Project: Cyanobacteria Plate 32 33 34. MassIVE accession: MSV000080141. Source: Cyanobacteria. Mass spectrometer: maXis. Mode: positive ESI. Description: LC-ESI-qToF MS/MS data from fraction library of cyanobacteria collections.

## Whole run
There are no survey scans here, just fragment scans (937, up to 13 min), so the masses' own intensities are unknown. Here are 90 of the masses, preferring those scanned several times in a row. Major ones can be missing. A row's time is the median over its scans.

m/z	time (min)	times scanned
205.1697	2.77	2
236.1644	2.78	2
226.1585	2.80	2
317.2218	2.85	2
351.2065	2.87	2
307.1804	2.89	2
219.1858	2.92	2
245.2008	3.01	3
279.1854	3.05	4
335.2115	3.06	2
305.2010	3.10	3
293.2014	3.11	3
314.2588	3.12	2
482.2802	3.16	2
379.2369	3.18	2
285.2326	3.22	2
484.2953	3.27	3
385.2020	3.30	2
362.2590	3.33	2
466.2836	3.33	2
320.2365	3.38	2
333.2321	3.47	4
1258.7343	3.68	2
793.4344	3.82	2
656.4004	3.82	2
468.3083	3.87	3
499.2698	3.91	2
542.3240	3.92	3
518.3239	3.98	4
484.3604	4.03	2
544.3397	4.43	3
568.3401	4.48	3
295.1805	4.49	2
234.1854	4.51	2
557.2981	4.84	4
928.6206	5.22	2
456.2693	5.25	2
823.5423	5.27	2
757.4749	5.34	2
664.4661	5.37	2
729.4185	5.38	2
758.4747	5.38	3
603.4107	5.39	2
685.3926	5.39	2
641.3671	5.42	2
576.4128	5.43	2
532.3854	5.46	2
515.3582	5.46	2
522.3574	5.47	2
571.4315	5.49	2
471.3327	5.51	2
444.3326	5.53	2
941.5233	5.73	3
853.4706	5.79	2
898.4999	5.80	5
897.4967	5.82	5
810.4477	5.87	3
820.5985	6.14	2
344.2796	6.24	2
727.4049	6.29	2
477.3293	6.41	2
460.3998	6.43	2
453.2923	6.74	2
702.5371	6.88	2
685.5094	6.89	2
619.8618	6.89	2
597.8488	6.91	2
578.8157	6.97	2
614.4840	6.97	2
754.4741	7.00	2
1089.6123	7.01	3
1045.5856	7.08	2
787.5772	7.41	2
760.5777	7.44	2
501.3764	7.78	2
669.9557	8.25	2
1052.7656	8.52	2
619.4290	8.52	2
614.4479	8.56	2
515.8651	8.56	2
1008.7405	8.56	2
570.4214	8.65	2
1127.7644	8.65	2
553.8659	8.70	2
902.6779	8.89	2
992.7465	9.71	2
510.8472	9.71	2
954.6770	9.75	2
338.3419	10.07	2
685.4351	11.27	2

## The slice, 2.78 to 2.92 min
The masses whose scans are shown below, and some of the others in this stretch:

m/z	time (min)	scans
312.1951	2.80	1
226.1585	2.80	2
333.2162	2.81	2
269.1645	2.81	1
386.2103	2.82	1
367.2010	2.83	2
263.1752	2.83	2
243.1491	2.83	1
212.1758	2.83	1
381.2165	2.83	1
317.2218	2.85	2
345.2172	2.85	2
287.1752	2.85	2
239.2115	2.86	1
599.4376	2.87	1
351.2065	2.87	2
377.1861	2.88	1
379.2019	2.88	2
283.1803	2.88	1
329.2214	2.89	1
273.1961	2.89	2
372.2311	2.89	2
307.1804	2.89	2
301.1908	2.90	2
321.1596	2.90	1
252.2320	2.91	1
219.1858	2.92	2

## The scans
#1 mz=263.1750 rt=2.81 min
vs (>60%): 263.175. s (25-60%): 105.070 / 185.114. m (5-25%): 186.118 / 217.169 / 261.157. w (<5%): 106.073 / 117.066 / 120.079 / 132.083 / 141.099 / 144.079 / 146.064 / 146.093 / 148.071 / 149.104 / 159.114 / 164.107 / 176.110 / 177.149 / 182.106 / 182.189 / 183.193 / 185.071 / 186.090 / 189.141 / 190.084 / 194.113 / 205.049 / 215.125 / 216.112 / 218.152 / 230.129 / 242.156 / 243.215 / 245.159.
Tentative composition C15H23N2O2+.

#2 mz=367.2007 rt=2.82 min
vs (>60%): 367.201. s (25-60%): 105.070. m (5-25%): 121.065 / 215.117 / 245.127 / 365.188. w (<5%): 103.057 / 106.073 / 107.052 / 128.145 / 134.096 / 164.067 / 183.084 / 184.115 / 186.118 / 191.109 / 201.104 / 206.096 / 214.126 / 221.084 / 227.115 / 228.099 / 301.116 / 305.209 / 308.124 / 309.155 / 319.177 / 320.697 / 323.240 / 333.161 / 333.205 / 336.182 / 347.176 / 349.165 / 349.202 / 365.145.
Tentative composition C22H27N2O3+.
Fragment ions:
367.201 C22H27N2O3+ (precursor)
333.161 C21H21N2O2+
245.127 C14H17N2O2+
215.117 C13H15N2O+
206.096 C15H12N+
134.096 C9H12N+
121.065 C8H9O+
105.070 C8H9+

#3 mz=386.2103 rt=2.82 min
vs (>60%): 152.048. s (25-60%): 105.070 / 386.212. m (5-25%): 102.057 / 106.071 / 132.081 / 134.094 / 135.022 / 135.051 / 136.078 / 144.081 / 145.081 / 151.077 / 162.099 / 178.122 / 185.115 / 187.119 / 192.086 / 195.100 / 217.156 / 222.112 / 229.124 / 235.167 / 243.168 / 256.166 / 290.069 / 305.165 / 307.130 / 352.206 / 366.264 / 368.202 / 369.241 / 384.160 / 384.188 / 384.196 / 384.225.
Small ions: 144.081 C10H10N+, 132.081 C9H10N+, 105.070 C8H9+. Candidate ion formulas, none certain: C18H32N3O4S+ 0.14.

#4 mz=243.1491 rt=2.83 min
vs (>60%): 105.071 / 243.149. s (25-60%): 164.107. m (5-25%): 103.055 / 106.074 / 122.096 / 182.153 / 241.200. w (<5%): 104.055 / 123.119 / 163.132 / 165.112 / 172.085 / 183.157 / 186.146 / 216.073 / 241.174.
Likely formula C15H18N2O ([M+H]+, ion C15H19N2O+). This scan alone may not settle the call.
Fragment ions:
243.149 C15H19N2O+ (precursor)
164.107 C10H14NO+
122.096 C8H12N+
105.071 C8H9+
103.055 C8H7+

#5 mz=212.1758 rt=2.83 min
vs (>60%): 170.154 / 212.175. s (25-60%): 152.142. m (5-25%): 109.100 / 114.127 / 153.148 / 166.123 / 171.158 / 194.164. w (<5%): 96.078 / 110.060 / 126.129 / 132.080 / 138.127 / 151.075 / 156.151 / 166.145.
Likely formula C11H21N3O ([M+H]+, ion C11H22N3O+).
Fragment ions:
212.175 C11H22N3O+ (precursor)
194.164 C11H20N3+
170.154 C10H20NO+
166.123 C10H16NO+
152.142 C10H18N+
138.127 C9H16N+
114.127 C7H16N+
109.100 C8H13+

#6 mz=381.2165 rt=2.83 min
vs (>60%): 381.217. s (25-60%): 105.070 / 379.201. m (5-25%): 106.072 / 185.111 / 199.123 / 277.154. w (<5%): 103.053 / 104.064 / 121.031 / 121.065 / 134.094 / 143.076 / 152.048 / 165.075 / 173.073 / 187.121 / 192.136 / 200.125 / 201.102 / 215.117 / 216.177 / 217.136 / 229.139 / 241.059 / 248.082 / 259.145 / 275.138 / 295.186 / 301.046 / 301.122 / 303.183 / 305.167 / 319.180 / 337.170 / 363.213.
Tentative composition C23H29N2O3+.

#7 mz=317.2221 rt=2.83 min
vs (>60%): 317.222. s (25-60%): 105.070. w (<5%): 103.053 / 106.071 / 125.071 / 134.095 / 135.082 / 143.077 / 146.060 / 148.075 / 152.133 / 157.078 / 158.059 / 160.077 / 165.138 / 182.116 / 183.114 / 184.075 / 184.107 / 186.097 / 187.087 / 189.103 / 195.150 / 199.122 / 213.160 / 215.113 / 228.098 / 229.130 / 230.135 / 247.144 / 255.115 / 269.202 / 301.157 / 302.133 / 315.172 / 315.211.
Likely formula C19H28N2O2 ([M+H]+, ion C19H29N2O2+).
Fragment ions:
317.222 C19H29N2O2+ (precursor)
269.202 C18H25N2+
247.144 C14H19N2O2+
213.160 C11H21N2O2+
199.122 C13H15N2+
195.150 C11H19N2O+
189.103 C11H13N2O+
187.087 C11H11N2O+
165.138 C10H17N2+
158.059 C10H8NO+
148.075 C9H10NO+
146.060 C9H8NO+
134.095 C9H12N+
125.071 C6H9N2O+
105.070 C8H9+

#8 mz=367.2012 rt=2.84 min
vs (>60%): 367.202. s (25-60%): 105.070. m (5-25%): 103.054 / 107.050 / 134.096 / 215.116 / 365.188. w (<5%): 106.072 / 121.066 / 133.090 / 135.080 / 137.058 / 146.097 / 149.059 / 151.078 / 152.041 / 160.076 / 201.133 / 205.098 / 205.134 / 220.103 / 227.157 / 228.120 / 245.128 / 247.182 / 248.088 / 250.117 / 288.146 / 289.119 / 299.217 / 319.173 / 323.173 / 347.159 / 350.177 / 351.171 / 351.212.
Likely formula C22H26N2O3 ([M+H]+, ion C22H27N2O3+).
Fragment ions:
367.202 C22H27N2O3+ (precursor)
351.171 C21H23N2O3+
350.177 C22H24NO3+
247.182 C15H23N2O+
245.128 C14H17N2O2+
205.134 C12H17N2O+
205.098 C11H13N2O2+
160.076 C10H10NO+
149.059 C9H9O2+
146.097 C10H12N+
135.080 C9H11O+
134.096 C9H12N+
121.066 C8H9O+
107.050 C7H7O+
105.070 C8H9+
103.054 C8H7+

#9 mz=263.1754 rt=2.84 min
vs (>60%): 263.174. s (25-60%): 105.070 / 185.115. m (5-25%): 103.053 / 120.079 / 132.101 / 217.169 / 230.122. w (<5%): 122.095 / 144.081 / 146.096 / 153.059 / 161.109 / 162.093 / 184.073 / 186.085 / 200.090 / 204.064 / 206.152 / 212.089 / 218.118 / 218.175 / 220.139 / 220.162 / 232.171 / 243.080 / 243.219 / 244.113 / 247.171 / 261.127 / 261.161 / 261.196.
Likely formula C15H22N2O2 ([M+H]+, ion C15H23N2O2+).

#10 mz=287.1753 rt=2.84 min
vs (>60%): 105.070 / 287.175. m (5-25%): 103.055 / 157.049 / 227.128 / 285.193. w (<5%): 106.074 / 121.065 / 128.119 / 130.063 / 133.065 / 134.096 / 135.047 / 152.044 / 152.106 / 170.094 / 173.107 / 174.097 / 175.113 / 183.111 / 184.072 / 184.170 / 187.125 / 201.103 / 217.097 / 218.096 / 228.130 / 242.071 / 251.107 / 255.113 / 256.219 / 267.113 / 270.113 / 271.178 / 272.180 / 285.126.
Likely formula C17H22N2O2 ([M+H]+, ion C17H23N2O2+).
Fragment ions:
287.175 C17H23N2O2+ (precursor)
217.097 C12H13N2O2+
173.107 C11H13N2+
152.106 C9H14NO+
134.096 C9H12N+
133.065 C9H9O+
121.065 C8H9O+
105.070 C8H9+
103.055 C8H7+

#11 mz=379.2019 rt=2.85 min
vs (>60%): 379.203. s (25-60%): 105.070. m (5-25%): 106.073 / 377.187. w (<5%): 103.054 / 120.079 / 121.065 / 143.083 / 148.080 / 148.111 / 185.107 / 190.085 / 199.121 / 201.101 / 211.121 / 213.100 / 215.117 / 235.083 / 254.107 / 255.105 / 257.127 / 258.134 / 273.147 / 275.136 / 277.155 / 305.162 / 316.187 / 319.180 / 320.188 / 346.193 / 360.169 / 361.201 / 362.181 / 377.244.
Likely formula C23H26N2O3 ([M+H]+, ion C23H27N2O3+).
Fragment ions:
379.203 C23H27N2O3+ (precursor)
319.180 C21H23N2O+
105.070 C8H9+
103.054 C8H7+

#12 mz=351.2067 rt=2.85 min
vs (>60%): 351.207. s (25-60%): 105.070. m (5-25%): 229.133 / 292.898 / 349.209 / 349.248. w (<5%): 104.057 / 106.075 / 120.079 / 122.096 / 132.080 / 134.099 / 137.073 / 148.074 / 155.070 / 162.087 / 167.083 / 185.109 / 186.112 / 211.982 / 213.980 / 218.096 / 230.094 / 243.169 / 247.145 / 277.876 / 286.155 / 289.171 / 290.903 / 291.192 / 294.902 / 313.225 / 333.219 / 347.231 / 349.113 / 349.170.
Likely formula C22H26N2O2 ([M+H]+, ion C22H27N2O2+).

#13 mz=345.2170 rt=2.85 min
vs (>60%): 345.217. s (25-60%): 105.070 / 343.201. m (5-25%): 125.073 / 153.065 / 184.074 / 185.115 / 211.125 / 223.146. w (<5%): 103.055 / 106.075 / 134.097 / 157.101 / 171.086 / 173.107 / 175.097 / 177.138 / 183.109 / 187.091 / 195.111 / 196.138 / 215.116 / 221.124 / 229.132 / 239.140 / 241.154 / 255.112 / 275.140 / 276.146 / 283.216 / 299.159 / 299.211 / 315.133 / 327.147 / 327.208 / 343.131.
Small ions: 173.107 C11H13N2+, 105.070 C8H9+.

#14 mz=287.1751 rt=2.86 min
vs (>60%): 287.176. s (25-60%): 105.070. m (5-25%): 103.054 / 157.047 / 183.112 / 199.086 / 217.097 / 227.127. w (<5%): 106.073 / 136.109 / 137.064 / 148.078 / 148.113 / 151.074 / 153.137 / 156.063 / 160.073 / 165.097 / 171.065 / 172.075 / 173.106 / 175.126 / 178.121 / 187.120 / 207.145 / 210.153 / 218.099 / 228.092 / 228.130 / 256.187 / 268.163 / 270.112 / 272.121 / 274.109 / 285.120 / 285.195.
Likely formula C17H22N2O2 ([M+H]+, ion C17H23N2O2+).
Fragment ions:
287.176 C17H23N2O2+ (precursor)
217.097 C12H13N2O2+
199.086 C12H11N2O+
183.112 C9H15N2O2+
178.121 C11H16NO+
173.106 C11H13N2+
172.075 C11H10NO+
148.113 C10H14N+
105.070 C8H9+
103.054 C8H7+

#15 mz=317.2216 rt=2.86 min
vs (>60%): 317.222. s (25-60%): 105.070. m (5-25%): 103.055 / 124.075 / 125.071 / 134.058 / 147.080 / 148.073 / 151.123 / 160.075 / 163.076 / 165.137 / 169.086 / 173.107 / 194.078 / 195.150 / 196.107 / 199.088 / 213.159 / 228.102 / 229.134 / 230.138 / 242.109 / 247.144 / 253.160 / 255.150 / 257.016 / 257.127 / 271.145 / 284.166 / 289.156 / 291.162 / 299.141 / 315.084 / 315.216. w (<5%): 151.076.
Likely formula C19H28N2O2 ([M+H]+, ion C19H29N2O2+). This scan alone may not settle the call.
Fragment ions:
317.222 C19H29N2O2+ (precursor)
255.150 C16H19N2O+
253.160 C18H21O+
247.144 C14H19N2O2+
229.134 C14H17N2O+
213.159 C11H21N2O2+
195.150 C11H19N2O+
173.107 C11H13N2+
163.076 C10H11O2+
160.075 C10H10NO+
151.123 C9H15N2+
151.076 C9H11O2+
147.080 C10H11O+
125.071 C6H9N2O+
124.075 C7H10NO+
105.070 C8H9+
103.055 C8H7+

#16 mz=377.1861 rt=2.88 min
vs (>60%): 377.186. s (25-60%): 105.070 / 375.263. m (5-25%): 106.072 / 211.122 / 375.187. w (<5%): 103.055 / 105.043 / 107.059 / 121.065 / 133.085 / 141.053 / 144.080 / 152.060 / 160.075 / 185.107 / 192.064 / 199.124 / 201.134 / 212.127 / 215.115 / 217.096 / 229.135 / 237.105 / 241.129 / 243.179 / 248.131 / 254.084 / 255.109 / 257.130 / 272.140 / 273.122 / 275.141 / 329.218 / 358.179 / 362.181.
Small ions: 105.070 C8H9+, 103.055 C8H7+.

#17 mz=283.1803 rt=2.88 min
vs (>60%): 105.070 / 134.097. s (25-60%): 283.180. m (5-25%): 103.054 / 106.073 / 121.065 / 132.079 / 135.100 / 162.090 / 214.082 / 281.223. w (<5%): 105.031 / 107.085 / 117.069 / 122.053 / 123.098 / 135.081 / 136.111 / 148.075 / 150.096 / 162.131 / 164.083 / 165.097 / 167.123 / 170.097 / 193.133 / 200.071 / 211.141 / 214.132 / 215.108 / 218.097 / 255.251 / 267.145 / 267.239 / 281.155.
Likely formula C18H22N2O ([M+H]+, ion C18H23N2O+).
Structure candidates for C18H22N2O [M+H]+, most likely first:
N-(1-phenylethyl)-2-(2-phenylethylamino)acetamide, CC(NC(=O)CNCCc1ccccc1)c1ccccc1: 6%
N-(4-methylphenyl)-3-(2-phenylethylamino)propanamide, Cc1ccc(NC(=O)CCNCCc2ccccc2)cc1: 5%
N-[(3-methylphenyl)methyl]-2-(2-phenylethylamino)acetamide, Cc1cccc(CNC(=O)CNCCc2ccccc2)c1: 4%
something else: 85%
Fragment ions:
283.180 C18H23N2O+ (precursor)
134.097 C9H12N+
121.065 C8H9O+
107.085 C8H11+
105.070 C8H9+
103.054 C8H7+

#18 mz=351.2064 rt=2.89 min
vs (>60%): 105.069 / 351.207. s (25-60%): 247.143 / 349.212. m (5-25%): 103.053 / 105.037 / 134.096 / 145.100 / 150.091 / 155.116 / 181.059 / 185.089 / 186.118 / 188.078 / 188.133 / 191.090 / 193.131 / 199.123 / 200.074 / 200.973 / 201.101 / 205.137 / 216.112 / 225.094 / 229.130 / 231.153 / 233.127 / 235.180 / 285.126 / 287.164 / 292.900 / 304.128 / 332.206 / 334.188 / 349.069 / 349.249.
Likely formula C22H26N2O2 ([M+H]+, ion C22H27N2O2+).

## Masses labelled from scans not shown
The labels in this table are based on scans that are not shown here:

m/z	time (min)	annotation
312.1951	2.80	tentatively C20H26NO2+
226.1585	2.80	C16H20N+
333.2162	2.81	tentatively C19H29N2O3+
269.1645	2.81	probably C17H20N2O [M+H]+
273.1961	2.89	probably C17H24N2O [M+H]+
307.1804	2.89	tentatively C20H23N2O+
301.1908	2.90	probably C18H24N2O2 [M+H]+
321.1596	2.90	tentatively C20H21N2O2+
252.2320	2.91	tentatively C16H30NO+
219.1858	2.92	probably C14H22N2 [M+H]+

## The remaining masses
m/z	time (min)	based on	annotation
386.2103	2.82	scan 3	not assigned
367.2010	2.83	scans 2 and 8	probably C22H26N2O3 [M+H]+
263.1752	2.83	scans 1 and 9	probably C15H22N2O2 [M+H]+
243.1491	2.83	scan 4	probably C15H18N2O [M+H]+
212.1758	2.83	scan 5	probably C11H21N3O [M+H]+
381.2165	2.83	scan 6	tentatively C23H29N2O3+
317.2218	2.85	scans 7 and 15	probably C19H28N2O2 [M+H]+
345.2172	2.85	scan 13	not assigned
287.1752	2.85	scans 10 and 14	probably C17H22N2O2 [M+H]+
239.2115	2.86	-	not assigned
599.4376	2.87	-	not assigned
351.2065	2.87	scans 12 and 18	probably C22H26N2O2 [M+H]+
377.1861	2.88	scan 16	not assigned
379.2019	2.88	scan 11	probably C23H26N2O3 [M+H]+
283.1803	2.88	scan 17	probably C18H22N2O [M+H]+
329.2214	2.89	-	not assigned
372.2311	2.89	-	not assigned